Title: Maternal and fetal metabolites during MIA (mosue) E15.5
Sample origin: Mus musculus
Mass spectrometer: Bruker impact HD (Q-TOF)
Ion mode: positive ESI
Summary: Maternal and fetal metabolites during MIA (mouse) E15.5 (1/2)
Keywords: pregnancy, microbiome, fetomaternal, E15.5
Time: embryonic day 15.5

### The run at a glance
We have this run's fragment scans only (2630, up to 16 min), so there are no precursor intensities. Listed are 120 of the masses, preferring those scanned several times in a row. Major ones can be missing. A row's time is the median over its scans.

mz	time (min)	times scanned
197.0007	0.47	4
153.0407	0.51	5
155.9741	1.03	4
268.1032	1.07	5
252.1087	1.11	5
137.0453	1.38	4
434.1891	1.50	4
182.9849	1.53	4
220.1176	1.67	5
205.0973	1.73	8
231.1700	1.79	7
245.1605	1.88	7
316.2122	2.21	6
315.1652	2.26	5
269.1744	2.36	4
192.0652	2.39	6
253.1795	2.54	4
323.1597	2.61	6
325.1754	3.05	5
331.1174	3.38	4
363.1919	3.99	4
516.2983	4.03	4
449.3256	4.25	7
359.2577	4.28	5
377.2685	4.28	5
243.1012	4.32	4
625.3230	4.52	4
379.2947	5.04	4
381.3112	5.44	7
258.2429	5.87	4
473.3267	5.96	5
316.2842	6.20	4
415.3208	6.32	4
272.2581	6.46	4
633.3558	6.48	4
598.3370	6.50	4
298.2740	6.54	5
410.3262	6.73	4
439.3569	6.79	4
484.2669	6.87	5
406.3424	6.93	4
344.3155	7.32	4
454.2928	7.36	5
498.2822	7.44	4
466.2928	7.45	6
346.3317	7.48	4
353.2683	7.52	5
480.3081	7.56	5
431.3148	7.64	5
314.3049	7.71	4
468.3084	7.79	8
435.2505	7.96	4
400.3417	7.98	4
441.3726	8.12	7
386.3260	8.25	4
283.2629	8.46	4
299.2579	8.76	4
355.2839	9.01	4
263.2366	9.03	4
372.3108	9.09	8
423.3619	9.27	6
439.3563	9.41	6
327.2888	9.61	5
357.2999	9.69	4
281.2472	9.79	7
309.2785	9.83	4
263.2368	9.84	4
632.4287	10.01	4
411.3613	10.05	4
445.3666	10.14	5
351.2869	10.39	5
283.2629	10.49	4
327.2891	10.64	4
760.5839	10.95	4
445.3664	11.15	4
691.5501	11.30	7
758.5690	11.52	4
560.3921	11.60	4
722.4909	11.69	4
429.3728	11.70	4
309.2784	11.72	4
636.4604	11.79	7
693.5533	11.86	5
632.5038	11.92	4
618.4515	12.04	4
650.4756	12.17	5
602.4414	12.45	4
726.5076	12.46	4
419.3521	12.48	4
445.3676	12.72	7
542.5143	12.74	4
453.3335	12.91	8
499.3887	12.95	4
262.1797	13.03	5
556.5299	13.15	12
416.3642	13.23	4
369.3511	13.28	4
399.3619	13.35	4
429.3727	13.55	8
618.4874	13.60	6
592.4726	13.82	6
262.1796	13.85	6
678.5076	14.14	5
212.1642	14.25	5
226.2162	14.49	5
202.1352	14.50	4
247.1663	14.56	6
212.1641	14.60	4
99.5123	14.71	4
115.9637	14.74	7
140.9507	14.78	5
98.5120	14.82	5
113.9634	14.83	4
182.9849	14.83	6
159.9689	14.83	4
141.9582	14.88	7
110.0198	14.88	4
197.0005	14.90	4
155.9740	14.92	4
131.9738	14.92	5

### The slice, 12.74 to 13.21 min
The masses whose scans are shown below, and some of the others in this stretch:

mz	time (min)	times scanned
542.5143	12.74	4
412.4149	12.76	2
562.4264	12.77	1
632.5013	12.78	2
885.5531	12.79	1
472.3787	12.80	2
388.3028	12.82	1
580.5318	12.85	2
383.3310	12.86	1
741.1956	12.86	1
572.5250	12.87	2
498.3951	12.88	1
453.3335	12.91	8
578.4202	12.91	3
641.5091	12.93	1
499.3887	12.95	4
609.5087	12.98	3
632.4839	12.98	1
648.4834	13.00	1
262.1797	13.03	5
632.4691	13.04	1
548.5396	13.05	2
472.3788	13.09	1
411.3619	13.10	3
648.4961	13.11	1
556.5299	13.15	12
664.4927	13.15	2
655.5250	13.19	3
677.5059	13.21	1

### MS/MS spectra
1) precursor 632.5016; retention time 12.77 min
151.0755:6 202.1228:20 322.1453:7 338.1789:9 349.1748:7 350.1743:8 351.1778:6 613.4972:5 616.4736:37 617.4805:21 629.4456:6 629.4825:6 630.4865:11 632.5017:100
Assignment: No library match. Formula: undetermined. Small ions: 151.0755 C9H11O2+.

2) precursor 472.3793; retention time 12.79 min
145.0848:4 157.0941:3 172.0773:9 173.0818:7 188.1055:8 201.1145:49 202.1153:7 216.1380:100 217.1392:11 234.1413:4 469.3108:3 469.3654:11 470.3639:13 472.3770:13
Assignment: Ion formula probably C30H50NO3+. This scan alone may not settle the call. (p = 0.88).
Assigned peaks: 145.0848 C7H13O3+; 201.1145 C13H15NO+•; 216.1380 C14H18NO+; 472.3770 precursor

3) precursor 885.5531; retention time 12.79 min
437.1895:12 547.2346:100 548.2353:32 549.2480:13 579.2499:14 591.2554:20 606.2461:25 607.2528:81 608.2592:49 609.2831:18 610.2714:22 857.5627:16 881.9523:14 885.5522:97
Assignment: Ion formula probably C55H73N4O6+. (p = 0.65). Likely class: Tetrapyrroles and derivatives.
Ranked candidates for C55H72N4O6 [M+H]+: Pheophytin-b, C=Cc1c(C)c2cc3nc(c4c5[nH]c(cc6nc(cc1[nH]2)C(C=O)=C6CC)c(C)c5C(=O)C4C(=O)OC)C(CCC(=O)OCC=C(C)CCCC(C)CCCC(C)CCCC(C)C)C3C (0.20); C=CC1=C(C)c2cc3[nH]c(c4c5nc(cc6[nH]c(cc1n2)c(C=O)c6CC)C(C)=C5C(=O)C4C(=O)OC)C(CCC(=O)OCC=C(C)CCCC(C)CCCC(C)CCCC(C)C)C3C (0.09); C=Cc1c(C=O)c2cc3nc(c4c5[nH]c(cc6nc(cc1[nH]2)C(C)=C6CC)c(C)c5C(=O)C4C(=O)OC)C(CCC(=O)OCC=C(C)CCCC(C)CCCC(C)CCCC(C)C)C3C (0.03); other (0.68)
Assigned peaks: 437.1895 C33H25O+; 549.2480 C33H33N4O4+; 579.2499 C35H35N2O6+; 606.2461 C35H34N4O6+•; 607.2528 C35H35N4O6+; 609.2831 C36H39N3O6+•; 610.2714 C41H38O5+•; 885.5522 precursor

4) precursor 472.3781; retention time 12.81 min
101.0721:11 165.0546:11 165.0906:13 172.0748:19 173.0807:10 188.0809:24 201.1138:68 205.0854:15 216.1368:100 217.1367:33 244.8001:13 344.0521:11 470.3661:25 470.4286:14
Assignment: Ion formula C30H50NO3+; adduct and structure open.

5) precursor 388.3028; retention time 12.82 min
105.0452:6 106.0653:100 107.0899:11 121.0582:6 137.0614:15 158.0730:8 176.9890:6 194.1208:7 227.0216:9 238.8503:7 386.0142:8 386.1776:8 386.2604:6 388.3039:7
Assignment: Ion formula probably C17H38N7O3+. (p = 0.55).
Ranked candidates for C17H37N7O3 [M+H]+: Gusperimus, N=C(N)NCCCCCCC(=O)NC(O)C(=O)NCCCCNCCCN (0.46); other (0.54)
Assigned peaks: 105.0452 C6H5N2+; 106.0653 C7H8N+; 388.3039 precursor

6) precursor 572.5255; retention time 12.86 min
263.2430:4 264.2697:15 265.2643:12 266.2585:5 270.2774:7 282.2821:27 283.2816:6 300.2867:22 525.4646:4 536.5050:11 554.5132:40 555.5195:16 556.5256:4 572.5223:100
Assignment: Ion formula C34H70NO5+; adduct and structure open. This scan alone may not settle the call.

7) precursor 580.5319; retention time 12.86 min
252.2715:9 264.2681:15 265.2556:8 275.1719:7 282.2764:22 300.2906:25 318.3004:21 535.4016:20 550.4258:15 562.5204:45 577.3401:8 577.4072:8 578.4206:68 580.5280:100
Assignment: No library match. Formula: undetermined. Neutral losses: H2O to 562.5204.

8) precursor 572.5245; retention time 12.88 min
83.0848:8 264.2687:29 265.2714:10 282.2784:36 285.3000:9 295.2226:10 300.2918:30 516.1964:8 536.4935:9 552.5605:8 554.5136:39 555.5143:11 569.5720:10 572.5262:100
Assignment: A weak lead: Cer 34:0;O4, C34H69NO5, [M+H]+.

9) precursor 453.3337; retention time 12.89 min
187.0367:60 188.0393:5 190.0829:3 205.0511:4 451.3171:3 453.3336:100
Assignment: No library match. Formula candidates: C23H50O6P+, score 0.45.

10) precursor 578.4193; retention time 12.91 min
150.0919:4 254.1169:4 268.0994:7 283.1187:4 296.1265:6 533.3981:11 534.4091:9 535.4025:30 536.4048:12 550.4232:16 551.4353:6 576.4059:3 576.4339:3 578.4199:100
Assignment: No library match. Formula: undetermined. Neutral losses: CO to 550.4232, CH3NO to 533.3981.

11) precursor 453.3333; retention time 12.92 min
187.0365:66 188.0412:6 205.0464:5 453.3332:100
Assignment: Ion formula probably C28H46NaO3+. (p = 0.58).
Ranked candidates for C28H46O3 [M+Na]+: Cc1c(O)cc2c(c1C=O)OC(C)(CCCC(C)CCCC(C)CCCC(C)C)CC2 (0.11); Cc1cc(O)c(C=O)c2c1OC(C)(CCCC(C)CCCC(C)CCCC(C)C)CC2 (0.10); CC(=O)c1c(O)ccc2c1OC(C)(CCCC(C)CCCC(C)CCCC(C)C)CC2 (0.06); CC(=O)c1cc2c(cc1O)OC(C)(CCCC(C)CCCC(C)CCCC(C)C)CC2 (0.04); other (0.69)
Assigned peaks: 187.0365 C9H8NaO3+; 453.3332 precursor

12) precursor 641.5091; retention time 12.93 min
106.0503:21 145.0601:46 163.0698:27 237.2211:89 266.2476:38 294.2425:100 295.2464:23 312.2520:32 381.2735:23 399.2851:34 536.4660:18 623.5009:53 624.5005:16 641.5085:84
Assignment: Likely formula C36H68N2O7 ([M+H]+, ion C36H69N2O7+). (p = 0.99). Likely class: Carboxylic acids and derivatives.
Ranked candidates for C36H68N2O7 [M+H]+: Topostin D (D640), CCCCCCCCCCCCCC(CC(=O)NCC(=O)NC(CO)C(=O)O)OC(=O)CCCCCCCCCCCC(C)C (0.14); CC(C)CCCCCCCCCCCC(=O)OC(CCCCCCCCCCC(C)C)CC(=O)NCC(=O)NC(CO)C(=O)O (0.14); NAGlySer 15:0/16:0, CCCCCCCCCCCCCCC(=O)OC(CCCCCCCC)CCCCCCC(=O)NCC(=O)NC(CO)C(=O)O (0.04); other (0.68)
Assigned peaks: 106.0503 C3H8NO3+; 145.0601 C5H9N2O3+; 237.2211 C16H29O+; 266.2476 C17H32NO+; 294.2425 C18H32NO2+; 312.2520 C18H34NO3+; 381.2735 C21H37N2O4+; 399.2851 C21H39N2O5+; 536.4660 C33H62NO4+; 641.5085 precursor

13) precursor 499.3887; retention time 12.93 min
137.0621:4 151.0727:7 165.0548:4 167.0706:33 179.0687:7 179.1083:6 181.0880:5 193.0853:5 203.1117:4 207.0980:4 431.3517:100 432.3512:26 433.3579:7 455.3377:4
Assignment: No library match. Formula candidates: C31H51N2O3+, score 0.42. Small ions: 167.0706 C9H11O3+.

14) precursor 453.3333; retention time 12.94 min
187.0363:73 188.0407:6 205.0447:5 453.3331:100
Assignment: Ion formula probably C28H46NaO3+. (p = 0.58).
Ranked candidates for C28H46O3 [M+Na]+: Cc1c(O)cc2c(c1C=O)OC(C)(CCCC(C)CCCC(C)CCCC(C)C)CC2 (0.11); Cc1cc(O)c(C=O)c2c1OC(C)(CCCC(C)CCCC(C)CCCC(C)C)CC2 (0.10); CC(=O)c1c(O)ccc2c1OC(C)(CCCC(C)CCCC(C)CCCC(C)C)CC2 (0.06); CC(=O)c1cc2c(cc1O)OC(C)(CCCC(C)CCCC(C)CCCC(C)C)CC2 (0.04); other (0.69)
Assigned peaks: 187.0363 C9H8NaO3+; 453.3331 precursor

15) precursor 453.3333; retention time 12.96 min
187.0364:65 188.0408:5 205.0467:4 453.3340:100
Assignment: Ion formula probably C28H46NaO3+. (p = 0.58).
Ranked candidates for C28H46O3 [M+Na]+: Cc1c(O)cc2c(c1C=O)OC(C)(CCCC(C)CCCC(C)CCCC(C)C)CC2 (0.11); Cc1cc(O)c(C=O)c2c1OC(C)(CCCC(C)CCCC(C)CCCC(C)C)CC2 (0.10); CC(=O)c1c(O)ccc2c1OC(C)(CCCC(C)CCCC(C)CCCC(C)C)CC2 (0.06); CC(=O)c1cc2c(cc1O)OC(C)(CCCC(C)CCCC(C)CCCC(C)C)CC2 (0.04); other (0.69)
Assigned peaks: 187.0364 C9H8NaO3+; 453.3340 precursor

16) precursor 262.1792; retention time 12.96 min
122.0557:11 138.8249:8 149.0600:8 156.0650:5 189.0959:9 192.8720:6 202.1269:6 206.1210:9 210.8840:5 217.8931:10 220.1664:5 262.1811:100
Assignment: Ion formula probably C16H24NO2+. This scan alone may not settle the call.

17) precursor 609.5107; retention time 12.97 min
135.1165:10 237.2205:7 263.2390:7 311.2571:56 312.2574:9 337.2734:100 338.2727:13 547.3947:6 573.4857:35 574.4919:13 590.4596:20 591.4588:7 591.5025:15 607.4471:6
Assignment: Ion formula C37H69O6+; adduct and structure open. This scan alone may not settle the call. (p = 0.97).
Assigned peaks: 135.1165 C10H15+; 237.2205 C16H29O+; 311.2571 C19H35O3+; 337.2734 C21H37O3+; 573.4857 C37H65O4+ (loss of 2 H2O)

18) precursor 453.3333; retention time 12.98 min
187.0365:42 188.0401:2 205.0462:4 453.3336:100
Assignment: Ion formula probably C28H46NaO3+. (p = 0.58).
Ranked candidates for C28H46O3 [M+Na]+: Cc1c(O)cc2c(c1C=O)OC(C)(CCCC(C)CCCC(C)CCCC(C)C)CC2 (0.11); Cc1cc(O)c(C=O)c2c1OC(C)(CCCC(C)CCCC(C)CCCC(C)C)CC2 (0.10); CC(=O)c1c(O)ccc2c1OC(C)(CCCC(C)CCCC(C)CCCC(C)C)CC2 (0.06); CC(=O)c1cc2c(cc1O)OC(C)(CCCC(C)CCCC(C)CCCC(C)C)CC2 (0.04); other (0.69)
Assigned peaks: 187.0365 C9H8NaO3+; 453.3336 precursor

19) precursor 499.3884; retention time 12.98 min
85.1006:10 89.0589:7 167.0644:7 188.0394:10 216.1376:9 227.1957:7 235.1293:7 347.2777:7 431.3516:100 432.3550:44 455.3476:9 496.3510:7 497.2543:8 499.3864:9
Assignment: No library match. Formula: undetermined. Small ions: 85.1006 C6H13+.

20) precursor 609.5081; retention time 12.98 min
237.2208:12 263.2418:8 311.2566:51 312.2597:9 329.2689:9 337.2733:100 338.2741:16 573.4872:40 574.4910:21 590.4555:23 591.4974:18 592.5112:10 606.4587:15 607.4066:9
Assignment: Ion formula C37H69O6+; adduct and structure open. (p = 0.99).
Assigned peaks: 237.2208 C16H29O+; 311.2566 C19H35O3+; 329.2689 C19H37O4+; 337.2733 C21H37O3+; 573.4872 C37H65O4+ (loss of 2 H2O); 591.4974 C37H67O5+ (loss of H2O)

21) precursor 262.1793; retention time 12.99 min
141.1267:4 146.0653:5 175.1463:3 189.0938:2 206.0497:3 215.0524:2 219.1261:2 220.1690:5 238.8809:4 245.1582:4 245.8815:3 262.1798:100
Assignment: Ion formula probably C16H24NO2+. This scan alone may not settle the call.

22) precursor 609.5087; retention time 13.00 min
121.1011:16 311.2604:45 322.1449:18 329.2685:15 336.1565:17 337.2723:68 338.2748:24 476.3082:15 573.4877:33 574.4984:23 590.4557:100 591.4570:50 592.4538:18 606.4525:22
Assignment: Ion formula probably C37H69O6+. Some main peaks are unassigned, so the spectrum may be mixed.

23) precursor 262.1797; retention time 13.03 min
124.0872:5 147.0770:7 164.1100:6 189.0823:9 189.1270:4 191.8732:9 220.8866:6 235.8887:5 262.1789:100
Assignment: Ion formula probably C16H24NO2+.

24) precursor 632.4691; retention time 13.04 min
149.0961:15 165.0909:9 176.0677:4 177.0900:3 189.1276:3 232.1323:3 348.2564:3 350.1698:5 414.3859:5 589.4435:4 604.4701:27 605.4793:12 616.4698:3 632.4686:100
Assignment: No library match. Formula: undetermined. Small ions: 165.0909 C10H13O2+, 149.0961 C10H13O+.

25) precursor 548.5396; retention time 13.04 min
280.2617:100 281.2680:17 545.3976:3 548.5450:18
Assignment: Ion formula probably C36H70NO2+. This scan alone may not settle the call.

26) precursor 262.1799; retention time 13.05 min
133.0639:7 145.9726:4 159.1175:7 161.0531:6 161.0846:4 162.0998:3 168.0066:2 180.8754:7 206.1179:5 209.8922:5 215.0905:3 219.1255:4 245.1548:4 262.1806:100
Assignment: Ion formula probably C16H24NO2+.

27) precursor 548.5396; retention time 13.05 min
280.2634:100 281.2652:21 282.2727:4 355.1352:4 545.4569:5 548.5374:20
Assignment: Ion formula probably C36H70NO2+. (p = 0.73).
Assigned peaks: 280.2634 C18H34NO+; 548.5374 precursor

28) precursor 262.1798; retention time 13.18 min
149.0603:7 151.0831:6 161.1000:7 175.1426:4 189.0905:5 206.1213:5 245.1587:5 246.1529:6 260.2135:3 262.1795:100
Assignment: Ion formula C16H24NO2+; adduct and structure open.

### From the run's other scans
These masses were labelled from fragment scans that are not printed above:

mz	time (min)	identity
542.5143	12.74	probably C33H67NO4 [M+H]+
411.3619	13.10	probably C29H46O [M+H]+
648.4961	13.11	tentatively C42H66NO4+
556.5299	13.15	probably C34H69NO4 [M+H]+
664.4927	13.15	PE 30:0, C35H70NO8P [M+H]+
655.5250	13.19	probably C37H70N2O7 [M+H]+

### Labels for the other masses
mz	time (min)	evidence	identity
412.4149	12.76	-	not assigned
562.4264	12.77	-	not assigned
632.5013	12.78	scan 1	not assigned
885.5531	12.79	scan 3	tentatively C55H73N4O6+
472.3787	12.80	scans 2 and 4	tentatively C30H50NO3+
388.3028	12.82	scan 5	tentatively C17H38N7O3+
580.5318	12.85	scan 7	not assigned
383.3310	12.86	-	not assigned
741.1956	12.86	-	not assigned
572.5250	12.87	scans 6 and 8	tentatively Cer 34:0;O4, C34H69NO5 [M+H]+
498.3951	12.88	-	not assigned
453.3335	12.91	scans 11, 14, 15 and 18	tentatively C28H46NaO3+
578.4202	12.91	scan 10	not assigned
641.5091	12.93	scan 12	probably C36H68N2O7 [M+H]+
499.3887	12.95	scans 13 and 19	not assigned
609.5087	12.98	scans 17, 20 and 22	probably C37H69O6+
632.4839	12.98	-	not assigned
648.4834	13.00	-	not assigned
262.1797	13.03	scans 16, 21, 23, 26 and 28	tentatively C16H24NO2+
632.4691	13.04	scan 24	not assigned
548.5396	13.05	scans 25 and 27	tentatively C36H70NO2+
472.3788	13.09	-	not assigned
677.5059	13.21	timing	probably [M+Na]+ of the molecule that gives 655.5250 (C37H70N2O7)

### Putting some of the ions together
- At 13.19 min, 2 masses probably come from one molecule, C37H70N2O7: 655.5250 [M+H]+ and 677.5059 [M+Na]+.